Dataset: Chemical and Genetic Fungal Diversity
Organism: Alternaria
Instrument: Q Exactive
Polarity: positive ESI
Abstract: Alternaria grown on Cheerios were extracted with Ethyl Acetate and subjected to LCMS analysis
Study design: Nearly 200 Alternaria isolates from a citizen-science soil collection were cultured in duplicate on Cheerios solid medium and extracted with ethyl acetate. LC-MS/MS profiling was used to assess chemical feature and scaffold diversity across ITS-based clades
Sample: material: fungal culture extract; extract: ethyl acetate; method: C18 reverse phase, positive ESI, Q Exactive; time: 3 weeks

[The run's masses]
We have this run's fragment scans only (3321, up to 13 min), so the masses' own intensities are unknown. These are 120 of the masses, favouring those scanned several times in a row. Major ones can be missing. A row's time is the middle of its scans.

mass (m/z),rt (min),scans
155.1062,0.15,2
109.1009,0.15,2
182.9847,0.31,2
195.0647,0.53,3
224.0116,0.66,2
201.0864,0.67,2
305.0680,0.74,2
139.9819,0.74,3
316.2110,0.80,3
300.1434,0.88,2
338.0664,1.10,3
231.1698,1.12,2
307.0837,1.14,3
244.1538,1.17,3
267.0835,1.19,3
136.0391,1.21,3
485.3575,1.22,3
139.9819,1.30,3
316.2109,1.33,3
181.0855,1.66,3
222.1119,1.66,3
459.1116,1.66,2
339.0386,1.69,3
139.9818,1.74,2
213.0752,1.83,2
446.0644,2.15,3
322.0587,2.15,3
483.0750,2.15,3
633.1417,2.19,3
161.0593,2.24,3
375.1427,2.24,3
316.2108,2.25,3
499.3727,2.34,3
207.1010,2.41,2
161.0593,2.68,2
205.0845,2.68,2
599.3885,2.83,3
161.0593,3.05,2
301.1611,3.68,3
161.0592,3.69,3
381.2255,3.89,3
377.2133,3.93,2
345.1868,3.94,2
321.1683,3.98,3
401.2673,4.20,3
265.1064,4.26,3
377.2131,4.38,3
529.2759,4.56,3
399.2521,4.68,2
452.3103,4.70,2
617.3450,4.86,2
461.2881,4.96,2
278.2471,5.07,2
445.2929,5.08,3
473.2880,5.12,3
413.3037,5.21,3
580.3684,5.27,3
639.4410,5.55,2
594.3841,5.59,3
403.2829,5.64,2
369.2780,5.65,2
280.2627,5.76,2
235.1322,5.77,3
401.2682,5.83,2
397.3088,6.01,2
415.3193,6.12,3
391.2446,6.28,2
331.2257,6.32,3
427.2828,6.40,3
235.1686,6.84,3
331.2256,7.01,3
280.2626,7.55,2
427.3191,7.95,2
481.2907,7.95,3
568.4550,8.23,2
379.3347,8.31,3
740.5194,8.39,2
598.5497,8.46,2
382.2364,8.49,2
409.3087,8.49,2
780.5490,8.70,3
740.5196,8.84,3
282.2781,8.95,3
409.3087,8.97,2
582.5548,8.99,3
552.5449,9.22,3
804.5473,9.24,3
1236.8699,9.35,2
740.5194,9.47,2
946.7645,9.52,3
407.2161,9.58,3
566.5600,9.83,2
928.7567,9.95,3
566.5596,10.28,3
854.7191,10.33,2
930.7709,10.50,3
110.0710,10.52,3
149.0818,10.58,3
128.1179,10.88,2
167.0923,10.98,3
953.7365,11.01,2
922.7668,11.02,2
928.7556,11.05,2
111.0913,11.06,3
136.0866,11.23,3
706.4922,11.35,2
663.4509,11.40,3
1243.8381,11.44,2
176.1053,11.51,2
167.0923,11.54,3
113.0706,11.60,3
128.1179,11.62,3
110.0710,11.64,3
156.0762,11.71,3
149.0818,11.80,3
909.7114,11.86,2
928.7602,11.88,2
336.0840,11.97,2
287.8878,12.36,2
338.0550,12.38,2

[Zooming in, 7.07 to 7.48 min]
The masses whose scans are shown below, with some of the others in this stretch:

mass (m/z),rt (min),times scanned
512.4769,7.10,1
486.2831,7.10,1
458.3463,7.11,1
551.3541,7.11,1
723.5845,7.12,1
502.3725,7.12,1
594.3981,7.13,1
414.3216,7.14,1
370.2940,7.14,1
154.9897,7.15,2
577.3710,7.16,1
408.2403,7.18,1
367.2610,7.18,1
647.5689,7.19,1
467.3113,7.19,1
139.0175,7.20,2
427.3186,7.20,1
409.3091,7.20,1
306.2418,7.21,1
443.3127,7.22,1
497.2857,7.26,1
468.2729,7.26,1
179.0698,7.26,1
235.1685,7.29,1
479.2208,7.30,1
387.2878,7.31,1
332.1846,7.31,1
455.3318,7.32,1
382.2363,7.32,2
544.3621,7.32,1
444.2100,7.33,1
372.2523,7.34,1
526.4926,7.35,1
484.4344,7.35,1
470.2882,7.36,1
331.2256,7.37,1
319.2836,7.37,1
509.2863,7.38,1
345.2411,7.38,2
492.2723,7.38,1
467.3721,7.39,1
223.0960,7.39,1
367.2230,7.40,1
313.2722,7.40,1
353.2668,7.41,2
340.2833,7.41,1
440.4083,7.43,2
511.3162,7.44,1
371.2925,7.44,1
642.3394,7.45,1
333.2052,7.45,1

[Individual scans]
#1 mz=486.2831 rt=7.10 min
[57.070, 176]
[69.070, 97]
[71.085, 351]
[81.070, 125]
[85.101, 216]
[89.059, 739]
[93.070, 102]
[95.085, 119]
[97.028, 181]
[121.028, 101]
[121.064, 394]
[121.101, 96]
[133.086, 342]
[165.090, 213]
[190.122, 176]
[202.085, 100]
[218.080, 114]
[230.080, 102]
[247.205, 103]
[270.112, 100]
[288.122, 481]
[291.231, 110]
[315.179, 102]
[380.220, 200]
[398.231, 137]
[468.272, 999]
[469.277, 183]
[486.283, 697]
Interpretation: Composition C28H40NO6+; not identified further.
Peak assignments:
57.070 = C4H9+
69.070 = C5H9+
71.085 = C5H11+
81.070 = C6H9+
85.101 = C6H13+
93.070 = C7H9+
95.085 = C7H11+
97.028 = C5H5O2+
121.028 = C7H5O2+
121.064 = C8H9O+
165.090 = C10H13O2+
190.122 = C12H16NO+
202.085 = C12H12NO2+
218.080 = C12H12NO3+
230.080 = C13H12NO3+
247.205 = C17H27O+
270.112 = C16H16NO3+
288.122 = C16H18NO4+
291.231 = C19H31O2+
315.179 = C16H27O6+
380.220 = C24H30NO3+
398.231 = C24H32NO4+ (loss of C4H8O2)
468.272 = C28H38NO5+ (loss of H2O)
486.283 = precursor

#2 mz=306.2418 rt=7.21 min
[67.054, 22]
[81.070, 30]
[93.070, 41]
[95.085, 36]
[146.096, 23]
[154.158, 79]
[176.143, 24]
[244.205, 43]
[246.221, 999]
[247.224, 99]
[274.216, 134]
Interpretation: Composition C19H32NO2+; not identified further.
Peak assignments:
93.070 = C7H9+
154.158 = C10H20N+
244.205 = C17H26N+ (loss of C2H6O2)
246.221 = C17H28N+ (loss of C2H4O2)
274.216 = C18H28NO+ (loss of CH4O)

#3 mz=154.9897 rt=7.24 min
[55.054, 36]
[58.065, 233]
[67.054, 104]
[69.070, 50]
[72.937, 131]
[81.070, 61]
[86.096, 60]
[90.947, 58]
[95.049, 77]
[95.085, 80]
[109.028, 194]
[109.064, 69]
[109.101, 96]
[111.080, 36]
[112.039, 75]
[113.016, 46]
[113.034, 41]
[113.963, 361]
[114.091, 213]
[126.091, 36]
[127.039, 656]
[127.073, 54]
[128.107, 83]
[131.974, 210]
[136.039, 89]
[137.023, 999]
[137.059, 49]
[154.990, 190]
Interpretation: Probably not a sample metabolite as such: iron adduct ion, FeC4H7N2O+. A better scan would help confirm this.

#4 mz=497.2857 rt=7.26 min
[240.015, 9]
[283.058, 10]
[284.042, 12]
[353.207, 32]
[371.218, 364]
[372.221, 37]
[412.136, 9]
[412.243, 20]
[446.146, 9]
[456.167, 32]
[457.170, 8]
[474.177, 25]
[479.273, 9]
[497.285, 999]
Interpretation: Ion C28H42NaO6+, likely [M+Na]+ of C28H42O6; structure open.
Peak assignments:
353.207 = C21H30NaO3+
371.218 = C21H32NaO4+
497.285 = precursor

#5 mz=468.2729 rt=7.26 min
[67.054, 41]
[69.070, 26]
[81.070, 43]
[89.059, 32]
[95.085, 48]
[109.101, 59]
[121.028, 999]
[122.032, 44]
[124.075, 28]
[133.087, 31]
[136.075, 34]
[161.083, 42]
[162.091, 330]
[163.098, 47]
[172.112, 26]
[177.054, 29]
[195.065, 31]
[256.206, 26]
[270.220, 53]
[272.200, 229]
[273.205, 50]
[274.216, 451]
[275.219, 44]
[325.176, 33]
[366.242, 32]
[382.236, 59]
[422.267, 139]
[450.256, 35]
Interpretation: Best ion formula, uncertain: C28H38NO5+. A better scan would help confirm this.
Peak assignments:
67.054 = C5H7+
81.070 = C6H9+
95.085 = C7H11+
109.101 = C8H13+
121.028 = C7H5O2+
162.091 = C10H12NO+
270.220 = C19H28N+
272.200 = C18H26NO+
274.216 = C18H28NO+
382.236 = C24H32NO3+ (loss of C4H6O2)
422.267 = C27H36NO3+ (loss of CH2O2)

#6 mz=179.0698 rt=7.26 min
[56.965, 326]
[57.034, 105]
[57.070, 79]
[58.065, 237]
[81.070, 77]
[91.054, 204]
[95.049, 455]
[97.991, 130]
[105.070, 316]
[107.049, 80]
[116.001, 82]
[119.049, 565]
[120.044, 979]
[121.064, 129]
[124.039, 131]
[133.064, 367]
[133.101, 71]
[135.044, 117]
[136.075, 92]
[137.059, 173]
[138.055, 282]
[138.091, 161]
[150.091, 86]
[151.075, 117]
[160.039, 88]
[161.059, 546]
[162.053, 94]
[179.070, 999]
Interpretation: Ion C10H11O3+, likely [M+H]+ of C10H10O3; structure open.
Peak assignments:
57.034 = C3H5O+
81.070 = C6H9+ (loss of C4H2O3)
91.054 = C7H7+ (loss of C3H4O3)
95.049 = C6H7O+ (loss of C4H4O2)
105.070 = C8H9+ (loss of C2H2O3)
107.049 = C7H7O+ (loss of C3H4O2)
119.049 = C8H7O+ (loss of C2H4O2)
121.064 = C8H9O+ (loss of C2H2O2)
133.064 = C9H9O+ (loss of CH2O2)
135.044 = C8H7O2+ (loss of C2H4O)
137.059 = C8H9O2+ (loss of C2H2O)
151.075 = C9H11O2+ (loss of CO)
161.059 = C10H9O2+ (loss of H2O)
179.070 = precursor

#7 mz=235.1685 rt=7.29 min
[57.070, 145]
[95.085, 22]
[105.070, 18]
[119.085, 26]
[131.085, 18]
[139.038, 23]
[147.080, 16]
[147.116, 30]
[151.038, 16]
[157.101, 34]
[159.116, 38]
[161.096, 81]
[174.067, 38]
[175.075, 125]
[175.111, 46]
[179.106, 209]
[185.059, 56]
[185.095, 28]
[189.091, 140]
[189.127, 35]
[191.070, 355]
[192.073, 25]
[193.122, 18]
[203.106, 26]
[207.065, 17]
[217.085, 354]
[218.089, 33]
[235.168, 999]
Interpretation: Ion C15H23O2+, likely [M+H]+ of C15H22O2; structure open.

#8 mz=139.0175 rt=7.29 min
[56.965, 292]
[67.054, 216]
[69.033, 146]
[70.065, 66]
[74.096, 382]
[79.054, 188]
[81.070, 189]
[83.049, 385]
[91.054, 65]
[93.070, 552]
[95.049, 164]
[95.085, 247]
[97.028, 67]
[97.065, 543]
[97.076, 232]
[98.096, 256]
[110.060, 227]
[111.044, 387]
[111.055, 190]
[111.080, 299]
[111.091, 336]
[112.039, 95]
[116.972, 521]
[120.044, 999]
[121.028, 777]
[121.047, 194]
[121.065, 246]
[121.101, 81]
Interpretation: Not annotated.

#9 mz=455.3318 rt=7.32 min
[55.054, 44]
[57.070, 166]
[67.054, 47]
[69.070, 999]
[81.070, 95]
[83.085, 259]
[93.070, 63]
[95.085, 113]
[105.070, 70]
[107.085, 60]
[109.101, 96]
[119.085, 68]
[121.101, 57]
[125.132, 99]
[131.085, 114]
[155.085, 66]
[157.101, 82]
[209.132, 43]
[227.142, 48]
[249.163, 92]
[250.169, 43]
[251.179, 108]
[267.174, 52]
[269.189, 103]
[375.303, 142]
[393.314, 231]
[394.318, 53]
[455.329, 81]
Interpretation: Candidate ion formulas, none certain: C30H47OS+ 0.18. Small ions: 157.101 C12H13+, 155.085 C12H11+, 131.085 C10H11+, 125.132 C9H17+, 119.085 C9H11+, 109.101 C8H13+, 107.085 C8H11+, 105.070 C8H9+, 95.085 C7H11+, 93.070 C7H9+, 83.085 C6H11+, 81.070 C6H9+, 69.070 C5H9+, 57.070 C4H9+.

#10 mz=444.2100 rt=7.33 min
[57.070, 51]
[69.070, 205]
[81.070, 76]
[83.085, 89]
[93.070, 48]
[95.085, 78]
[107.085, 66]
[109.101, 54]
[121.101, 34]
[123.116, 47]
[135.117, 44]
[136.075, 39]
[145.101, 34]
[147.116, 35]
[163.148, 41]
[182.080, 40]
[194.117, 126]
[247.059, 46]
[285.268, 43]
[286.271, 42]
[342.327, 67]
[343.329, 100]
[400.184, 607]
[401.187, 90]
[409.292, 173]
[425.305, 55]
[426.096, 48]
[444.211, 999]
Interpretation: Small ions: 163.148 C12H19+, 147.116 C11H15+, 145.101 C11H13+, 136.075 C8H10NO+, 135.117 C10H15+, 123.116 C9H15+, 109.101 C8H13+, 107.085 C8H11+, 95.085 C7H11+, 93.070 C7H9+, 83.085 C6H11+, 81.070 C6H9+, 69.070 C5H9+, 57.070 C4H9+.

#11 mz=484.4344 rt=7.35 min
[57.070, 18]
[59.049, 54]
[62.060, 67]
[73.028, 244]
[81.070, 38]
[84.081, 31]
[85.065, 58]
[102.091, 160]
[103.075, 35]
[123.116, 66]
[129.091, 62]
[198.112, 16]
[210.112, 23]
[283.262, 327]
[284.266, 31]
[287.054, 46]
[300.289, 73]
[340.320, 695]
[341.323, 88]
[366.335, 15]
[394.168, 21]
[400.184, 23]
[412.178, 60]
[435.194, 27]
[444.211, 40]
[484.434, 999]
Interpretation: Best ion formula, uncertain: C29H58NO4+.
Peak assignments:
59.049 = C3H7O+
62.060 = C2H8NO+
73.028 = C3H5O2+
81.070 = C6H9+
84.081 = C5H10N+
85.065 = C5H9O+
102.091 = C5H12NO+
103.075 = C5H11O2+
123.116 = C9H15+
129.091 = C7H13O2+
283.262 = C18H35O2+
300.289 = C18H38NO2+
340.320 = C21H42NO2+
484.434 = precursor

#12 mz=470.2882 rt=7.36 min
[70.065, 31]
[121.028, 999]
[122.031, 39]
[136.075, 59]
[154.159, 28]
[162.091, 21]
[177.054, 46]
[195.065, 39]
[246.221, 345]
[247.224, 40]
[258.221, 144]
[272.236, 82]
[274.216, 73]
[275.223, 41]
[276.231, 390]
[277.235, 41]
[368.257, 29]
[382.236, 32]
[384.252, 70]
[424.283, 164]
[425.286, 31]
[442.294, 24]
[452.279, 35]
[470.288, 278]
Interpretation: Best ion formula, uncertain: C28H40NO5+.
Peak assignments:
121.028 = C7H5O2+
136.075 = C8H10NO+
177.054 = C10H9O3+
246.221 = C17H28N+
258.221 = C18H28N+
272.236 = C19H30N+
274.216 = C18H28NO+
276.231 = C18H30NO+
384.252 = C24H34NO3+ (loss of C4H6O2)
424.283 = C27H38NO3+ (loss of CH2O2)
470.288 = precursor

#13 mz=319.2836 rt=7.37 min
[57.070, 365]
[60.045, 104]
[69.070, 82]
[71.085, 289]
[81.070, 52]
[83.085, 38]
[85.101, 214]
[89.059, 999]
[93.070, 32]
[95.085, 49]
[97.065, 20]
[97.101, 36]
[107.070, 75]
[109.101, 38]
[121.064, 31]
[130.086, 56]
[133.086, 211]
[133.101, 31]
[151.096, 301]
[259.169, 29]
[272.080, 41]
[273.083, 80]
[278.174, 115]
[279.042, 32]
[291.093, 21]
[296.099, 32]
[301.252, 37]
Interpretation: [M+H]+ of C18H38O4; a weak lead is Triethylene Glycol Monododecyl Ether, CCCCCCCCCCCCOCCOCCOCCO or something close to it. Likely class: Organooxygen compounds.
Peak assignments:
57.070 = C4H9+
69.070 = C5H9+
71.085 = C5H11+
81.070 = C6H9+
85.101 = C6H13+
95.085 = C7H11+
107.070 = C4H11O3+
151.096 = C6H15O4+

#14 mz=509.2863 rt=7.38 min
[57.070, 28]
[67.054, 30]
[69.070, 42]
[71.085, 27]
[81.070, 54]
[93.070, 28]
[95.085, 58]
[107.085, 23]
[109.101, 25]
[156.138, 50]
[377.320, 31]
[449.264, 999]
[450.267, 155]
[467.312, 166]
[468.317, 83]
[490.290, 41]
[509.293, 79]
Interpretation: Ion C29H42NaO6+, likely [M+Na]+ of C29H42O6; structure open.
Peak assignments:
69.070 = C5H9+
81.070 = C6H9+
95.085 = C7H11+
449.264 = C27H38NaO4+ (loss of C2H4O2)

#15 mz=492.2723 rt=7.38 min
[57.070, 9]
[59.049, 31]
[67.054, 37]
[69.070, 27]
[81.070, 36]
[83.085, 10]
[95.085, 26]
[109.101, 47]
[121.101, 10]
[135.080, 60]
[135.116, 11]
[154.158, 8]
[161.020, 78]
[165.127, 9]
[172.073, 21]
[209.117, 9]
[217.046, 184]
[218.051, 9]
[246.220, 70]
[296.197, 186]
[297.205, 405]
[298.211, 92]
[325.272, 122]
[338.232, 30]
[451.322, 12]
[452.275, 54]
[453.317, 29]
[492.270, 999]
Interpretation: Best ion formula, uncertain: C28H39NNaO5+. Another ion of the same compound would help confirm this.
Peak assignments:
59.049 = C3H7O+
67.054 = C5H7+
69.070 = C5H9+
81.070 = C6H9+
95.085 = C7H11+
109.101 = C8H13+
135.080 = C9H11O+
161.020 = C7H6NaO3+
172.073 = C9H11NNaO+
217.046 = C10H10NaO4+
246.220 = C17H28N+
296.197 = C18H27NNaO+
297.205 = C17H29O4+
338.232 = C19H32NO4+
492.270 = precursor

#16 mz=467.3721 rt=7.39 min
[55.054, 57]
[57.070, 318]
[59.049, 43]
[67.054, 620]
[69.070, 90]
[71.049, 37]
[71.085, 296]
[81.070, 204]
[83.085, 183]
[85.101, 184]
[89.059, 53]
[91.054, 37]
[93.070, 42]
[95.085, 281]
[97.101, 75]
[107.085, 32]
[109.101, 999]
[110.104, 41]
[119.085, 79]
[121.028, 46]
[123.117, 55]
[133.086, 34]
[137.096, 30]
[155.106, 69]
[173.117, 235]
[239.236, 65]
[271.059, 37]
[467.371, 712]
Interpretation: Best ion formula, uncertain: C28H51O5+.
Peak assignments:
55.054 = C4H7+
57.070 = C4H9+
59.049 = C3H7O+
67.054 = C5H7+
69.070 = C5H9+
71.085 = C5H11+
81.070 = C6H9+
83.085 = C6H11+
85.101 = C6H13+
93.070 = C7H9+
95.085 = C7H11+
97.101 = C7H13+
109.101 = C8H13+
119.085 = C9H11+
121.028 = C7H5O2+
123.117 = C9H15+
155.106 = C9H15O2+
173.117 = C9H17O3+
239.236 = C16H31O+
467.371 = precursor

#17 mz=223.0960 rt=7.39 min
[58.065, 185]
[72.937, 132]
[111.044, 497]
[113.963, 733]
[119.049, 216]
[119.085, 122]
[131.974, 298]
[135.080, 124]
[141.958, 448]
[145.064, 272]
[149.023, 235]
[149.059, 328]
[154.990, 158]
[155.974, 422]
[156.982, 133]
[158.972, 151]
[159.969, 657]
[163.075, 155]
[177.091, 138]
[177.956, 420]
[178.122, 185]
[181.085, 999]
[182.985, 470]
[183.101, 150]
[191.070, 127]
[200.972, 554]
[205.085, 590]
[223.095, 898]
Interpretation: Ion C12H15O4+, likely [M+H]+ of C12H14O4; structure open.

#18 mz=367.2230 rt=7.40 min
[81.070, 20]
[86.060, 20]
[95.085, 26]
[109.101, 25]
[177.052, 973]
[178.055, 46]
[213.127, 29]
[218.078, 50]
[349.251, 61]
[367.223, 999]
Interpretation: Best ion formula, uncertain: C22H32NaO3+. Likely class: Prenol lipids.
Peak assignments:
177.052 = C8H10NaO3+
367.223 = precursor
Chance of each structure for C22H32O3 [M+Na]+:
Tricycloalternarene 4a, COC1CCC(=O)C2=C1OC1(C)CC=C(C(C)CCC=C(C)C)C1C2, p=19%
Tricycloalternarene 4b, COC1CCC2=C(CC3C(C(C)CCC=C(C)C)=CCC3(C)O2)C1=O, p=16%
none of these, p=65%

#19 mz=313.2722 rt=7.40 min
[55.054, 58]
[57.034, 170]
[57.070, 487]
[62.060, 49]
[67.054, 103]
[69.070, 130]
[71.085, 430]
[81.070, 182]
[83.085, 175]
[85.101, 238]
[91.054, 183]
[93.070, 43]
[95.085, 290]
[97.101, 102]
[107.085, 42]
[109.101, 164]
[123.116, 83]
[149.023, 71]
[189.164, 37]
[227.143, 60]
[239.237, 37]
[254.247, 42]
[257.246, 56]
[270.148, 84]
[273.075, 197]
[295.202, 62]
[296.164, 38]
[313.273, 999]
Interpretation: Tentatively the lipid MG 16:0 (C19H38O4, [M+H-H2O]+).
Peak assignments:
55.054 = C4H7+
57.034 = C3H5O+
57.070 = C4H9+
67.054 = C5H7+
69.070 = C5H9+
71.085 = C5H11+
81.070 = C6H9+
83.085 = C6H11+
85.101 = C6H13+
91.054 = C7H7+
93.070 = C7H9+
95.085 = C7H11+
97.101 = C7H13+
107.085 = C8H11+
109.101 = C8H13+
123.116 = C9H15+
239.237 = C16H31O+ (loss of C3H6O2)
257.246 = C16H33O2+ (loss of C3H4O)
313.273 = precursor

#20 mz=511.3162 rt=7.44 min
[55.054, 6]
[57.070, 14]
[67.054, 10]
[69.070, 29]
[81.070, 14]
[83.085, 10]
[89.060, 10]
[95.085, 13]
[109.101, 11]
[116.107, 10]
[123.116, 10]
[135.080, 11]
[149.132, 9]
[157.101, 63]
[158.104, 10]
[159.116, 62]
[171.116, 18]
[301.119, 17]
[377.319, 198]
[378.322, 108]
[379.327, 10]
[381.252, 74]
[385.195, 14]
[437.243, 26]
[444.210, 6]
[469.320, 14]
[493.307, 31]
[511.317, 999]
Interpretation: Best ion formula, uncertain: C25H48N2NaO5S+.
Peak assignments:
57.070 = C4H9+
67.054 = C5H7+
69.070 = C5H9+
81.070 = C6H9+
83.085 = C6H11+
95.085 = C7H11+
109.101 = C8H13+
116.107 = C6H14NO+
123.116 = C9H15+
135.080 = C9H11O+
149.132 = C11H17+
157.101 = C12H13+
159.116 = C12H15+
171.116 = C13H15+
301.119 = C11H22N2NaO4S+
377.319 = C20H45N2O2S+
378.322 = C23H42N2O2+•
381.252 = C19H38N2NaO2S+
437.243 = C21H38N2NaO4S+ (loss of C4H10O)
493.307 = C25H46N2NaO4S+ (loss of H2O)
511.317 = precursor
Chance of each structure for C25H48N2O5S [M+Na]+:
CCCCCCCCCCCCCC(=O)SCCNC(=O)CCNC(=O)C(O)C(C)(C)CO (in silico), p=18%
none of these, p=82%

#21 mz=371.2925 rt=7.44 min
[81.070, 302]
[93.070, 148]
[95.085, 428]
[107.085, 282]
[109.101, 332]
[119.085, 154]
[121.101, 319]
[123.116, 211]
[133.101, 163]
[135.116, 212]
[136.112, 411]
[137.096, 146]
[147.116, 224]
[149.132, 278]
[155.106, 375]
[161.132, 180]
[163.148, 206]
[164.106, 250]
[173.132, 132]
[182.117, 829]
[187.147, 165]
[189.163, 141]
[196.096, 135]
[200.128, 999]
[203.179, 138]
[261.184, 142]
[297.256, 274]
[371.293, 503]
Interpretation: Composition C25H39O2+; not identified further. A better scan would help confirm this.
Peak assignments:
81.070 = C6H9+
93.070 = C7H9+
95.085 = C7H11+
107.085 = C8H11+
109.101 = C8H13+
119.085 = C9H11+
123.116 = C9H15+
133.101 = C10H13+
135.116 = C10H15+
137.096 = C9H13O+
147.116 = C11H15+
149.132 = C11H17+
155.106 = C9H15O2+
161.132 = C12H17+
163.148 = C12H19+
173.132 = C13H17+
187.147 = C14H19+
189.163 = C14H21+
203.179 = C15H23+
261.184 = C17H25O2+
297.256 = C22H33+ (loss of C3H6O2)
371.293 = precursor

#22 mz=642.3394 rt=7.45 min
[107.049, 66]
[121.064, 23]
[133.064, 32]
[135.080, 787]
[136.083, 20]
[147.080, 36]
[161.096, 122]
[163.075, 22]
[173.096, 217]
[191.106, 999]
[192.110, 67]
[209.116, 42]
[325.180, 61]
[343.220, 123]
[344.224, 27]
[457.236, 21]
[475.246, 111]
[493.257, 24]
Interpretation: Tentatively CC(C)(c1ccc(OCC(O)COc2ccc(C(C)(C)c3ccc(OCC4CO4)cc3)cc2)cc1)c1ccc(OCC2CO2)cc1 (C39H44O7, [M+NH4]+). Likely class: Benzene and substituted derivatives.
Peak assignments:
107.049 = C7H7O+
135.080 = C9H11O+
161.096 = C11H13O+
173.096 = C12H13O+
191.106 = C12H15O2+
209.116 = C12H17O3+
325.180 = C21H25O3+
475.246 = C30H35O5+
Chance of each structure for C39H44O7 [M+NH4]+:
CC(C)(c1ccc(OCC(O)COc2ccc(C(C)(C)c3ccc(OCC4CO4)cc3)cc2)cc1)c1ccc(OCC2CO2)cc1, p=70%
none of these, p=30%

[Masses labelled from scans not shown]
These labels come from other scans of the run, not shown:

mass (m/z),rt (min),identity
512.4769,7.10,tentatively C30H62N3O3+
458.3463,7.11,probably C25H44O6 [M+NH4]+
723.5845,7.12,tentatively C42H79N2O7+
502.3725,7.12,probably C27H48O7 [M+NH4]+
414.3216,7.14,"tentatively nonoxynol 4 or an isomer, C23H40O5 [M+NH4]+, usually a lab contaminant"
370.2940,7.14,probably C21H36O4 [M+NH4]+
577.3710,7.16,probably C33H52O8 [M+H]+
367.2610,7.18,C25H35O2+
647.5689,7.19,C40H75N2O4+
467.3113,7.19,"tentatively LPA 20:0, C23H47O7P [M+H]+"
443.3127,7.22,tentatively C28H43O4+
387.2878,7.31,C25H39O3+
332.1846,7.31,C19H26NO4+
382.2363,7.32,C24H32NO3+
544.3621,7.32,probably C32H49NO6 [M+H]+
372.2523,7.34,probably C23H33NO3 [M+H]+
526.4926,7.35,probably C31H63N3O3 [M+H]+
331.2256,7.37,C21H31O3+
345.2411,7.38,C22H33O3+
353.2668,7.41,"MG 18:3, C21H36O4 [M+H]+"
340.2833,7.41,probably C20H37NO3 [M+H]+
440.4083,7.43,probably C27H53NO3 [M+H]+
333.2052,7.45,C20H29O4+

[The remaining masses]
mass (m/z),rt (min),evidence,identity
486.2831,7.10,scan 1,C28H40NO6+
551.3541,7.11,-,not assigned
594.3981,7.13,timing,probably [M+NH4]+ of the molecule that gives 577.3710 (C33H52O8)
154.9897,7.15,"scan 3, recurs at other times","probably an iron adduct ion (perhaps background, or a peak's tail)"
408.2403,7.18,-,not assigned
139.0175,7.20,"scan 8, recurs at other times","not assigned (perhaps background, or a peak's tail)"
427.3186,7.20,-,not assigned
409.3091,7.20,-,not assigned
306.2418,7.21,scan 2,C19H32NO2+
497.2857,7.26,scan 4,probably C28H42O6 [M+Na]+
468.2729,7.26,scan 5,tentatively C28H38NO5+
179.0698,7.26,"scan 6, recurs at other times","probably C10H10O3 [M+H]+ (perhaps background, or a peak's tail)"
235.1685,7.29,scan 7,probably C15H22O2 [M+H]+
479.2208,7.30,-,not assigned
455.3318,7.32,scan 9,not assigned
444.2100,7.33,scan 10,not assigned
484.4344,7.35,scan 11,tentatively C29H58NO4+
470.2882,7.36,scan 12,tentatively C28H40NO5+
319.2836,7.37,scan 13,"tentatively Triethylene Glycol Monododecyl Ether or an isomer, C18H38O4 [M+H]+, usually a lab contaminant"
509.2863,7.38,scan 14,probably C29H42O6 [M+Na]+
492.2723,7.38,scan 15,tentatively C28H39NNaO5+
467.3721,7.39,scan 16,tentatively C28H51O5+
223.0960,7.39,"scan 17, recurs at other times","probably C12H14O4 [M+H]+ (perhaps background, or a peak's tail)"
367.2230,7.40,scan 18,tentatively C22H32NaO3+
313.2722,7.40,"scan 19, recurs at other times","tentatively MG 16:0, C19H38O4 [M+H-H2O]+ (perhaps background, or a peak's tail)"
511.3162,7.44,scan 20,tentatively C25H48N2NaO5S+
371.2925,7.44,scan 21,probably C25H39O2+
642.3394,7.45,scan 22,"tentatively CC(C)(c1ccc(OCC(O)COc2ccc(C(C)(C)c3ccc(OCC4CO4)cc3)cc2)cc1)c1ccc(OCC2CO2)cc1, C39H44O7 [M+NH4]+, usually a lab contaminant"

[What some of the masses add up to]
- At 7.16 min, 2 masses probably come from one molecule, C33H52O8: 577.3710 [M+H]+ and 594.3981 [M+NH4]+.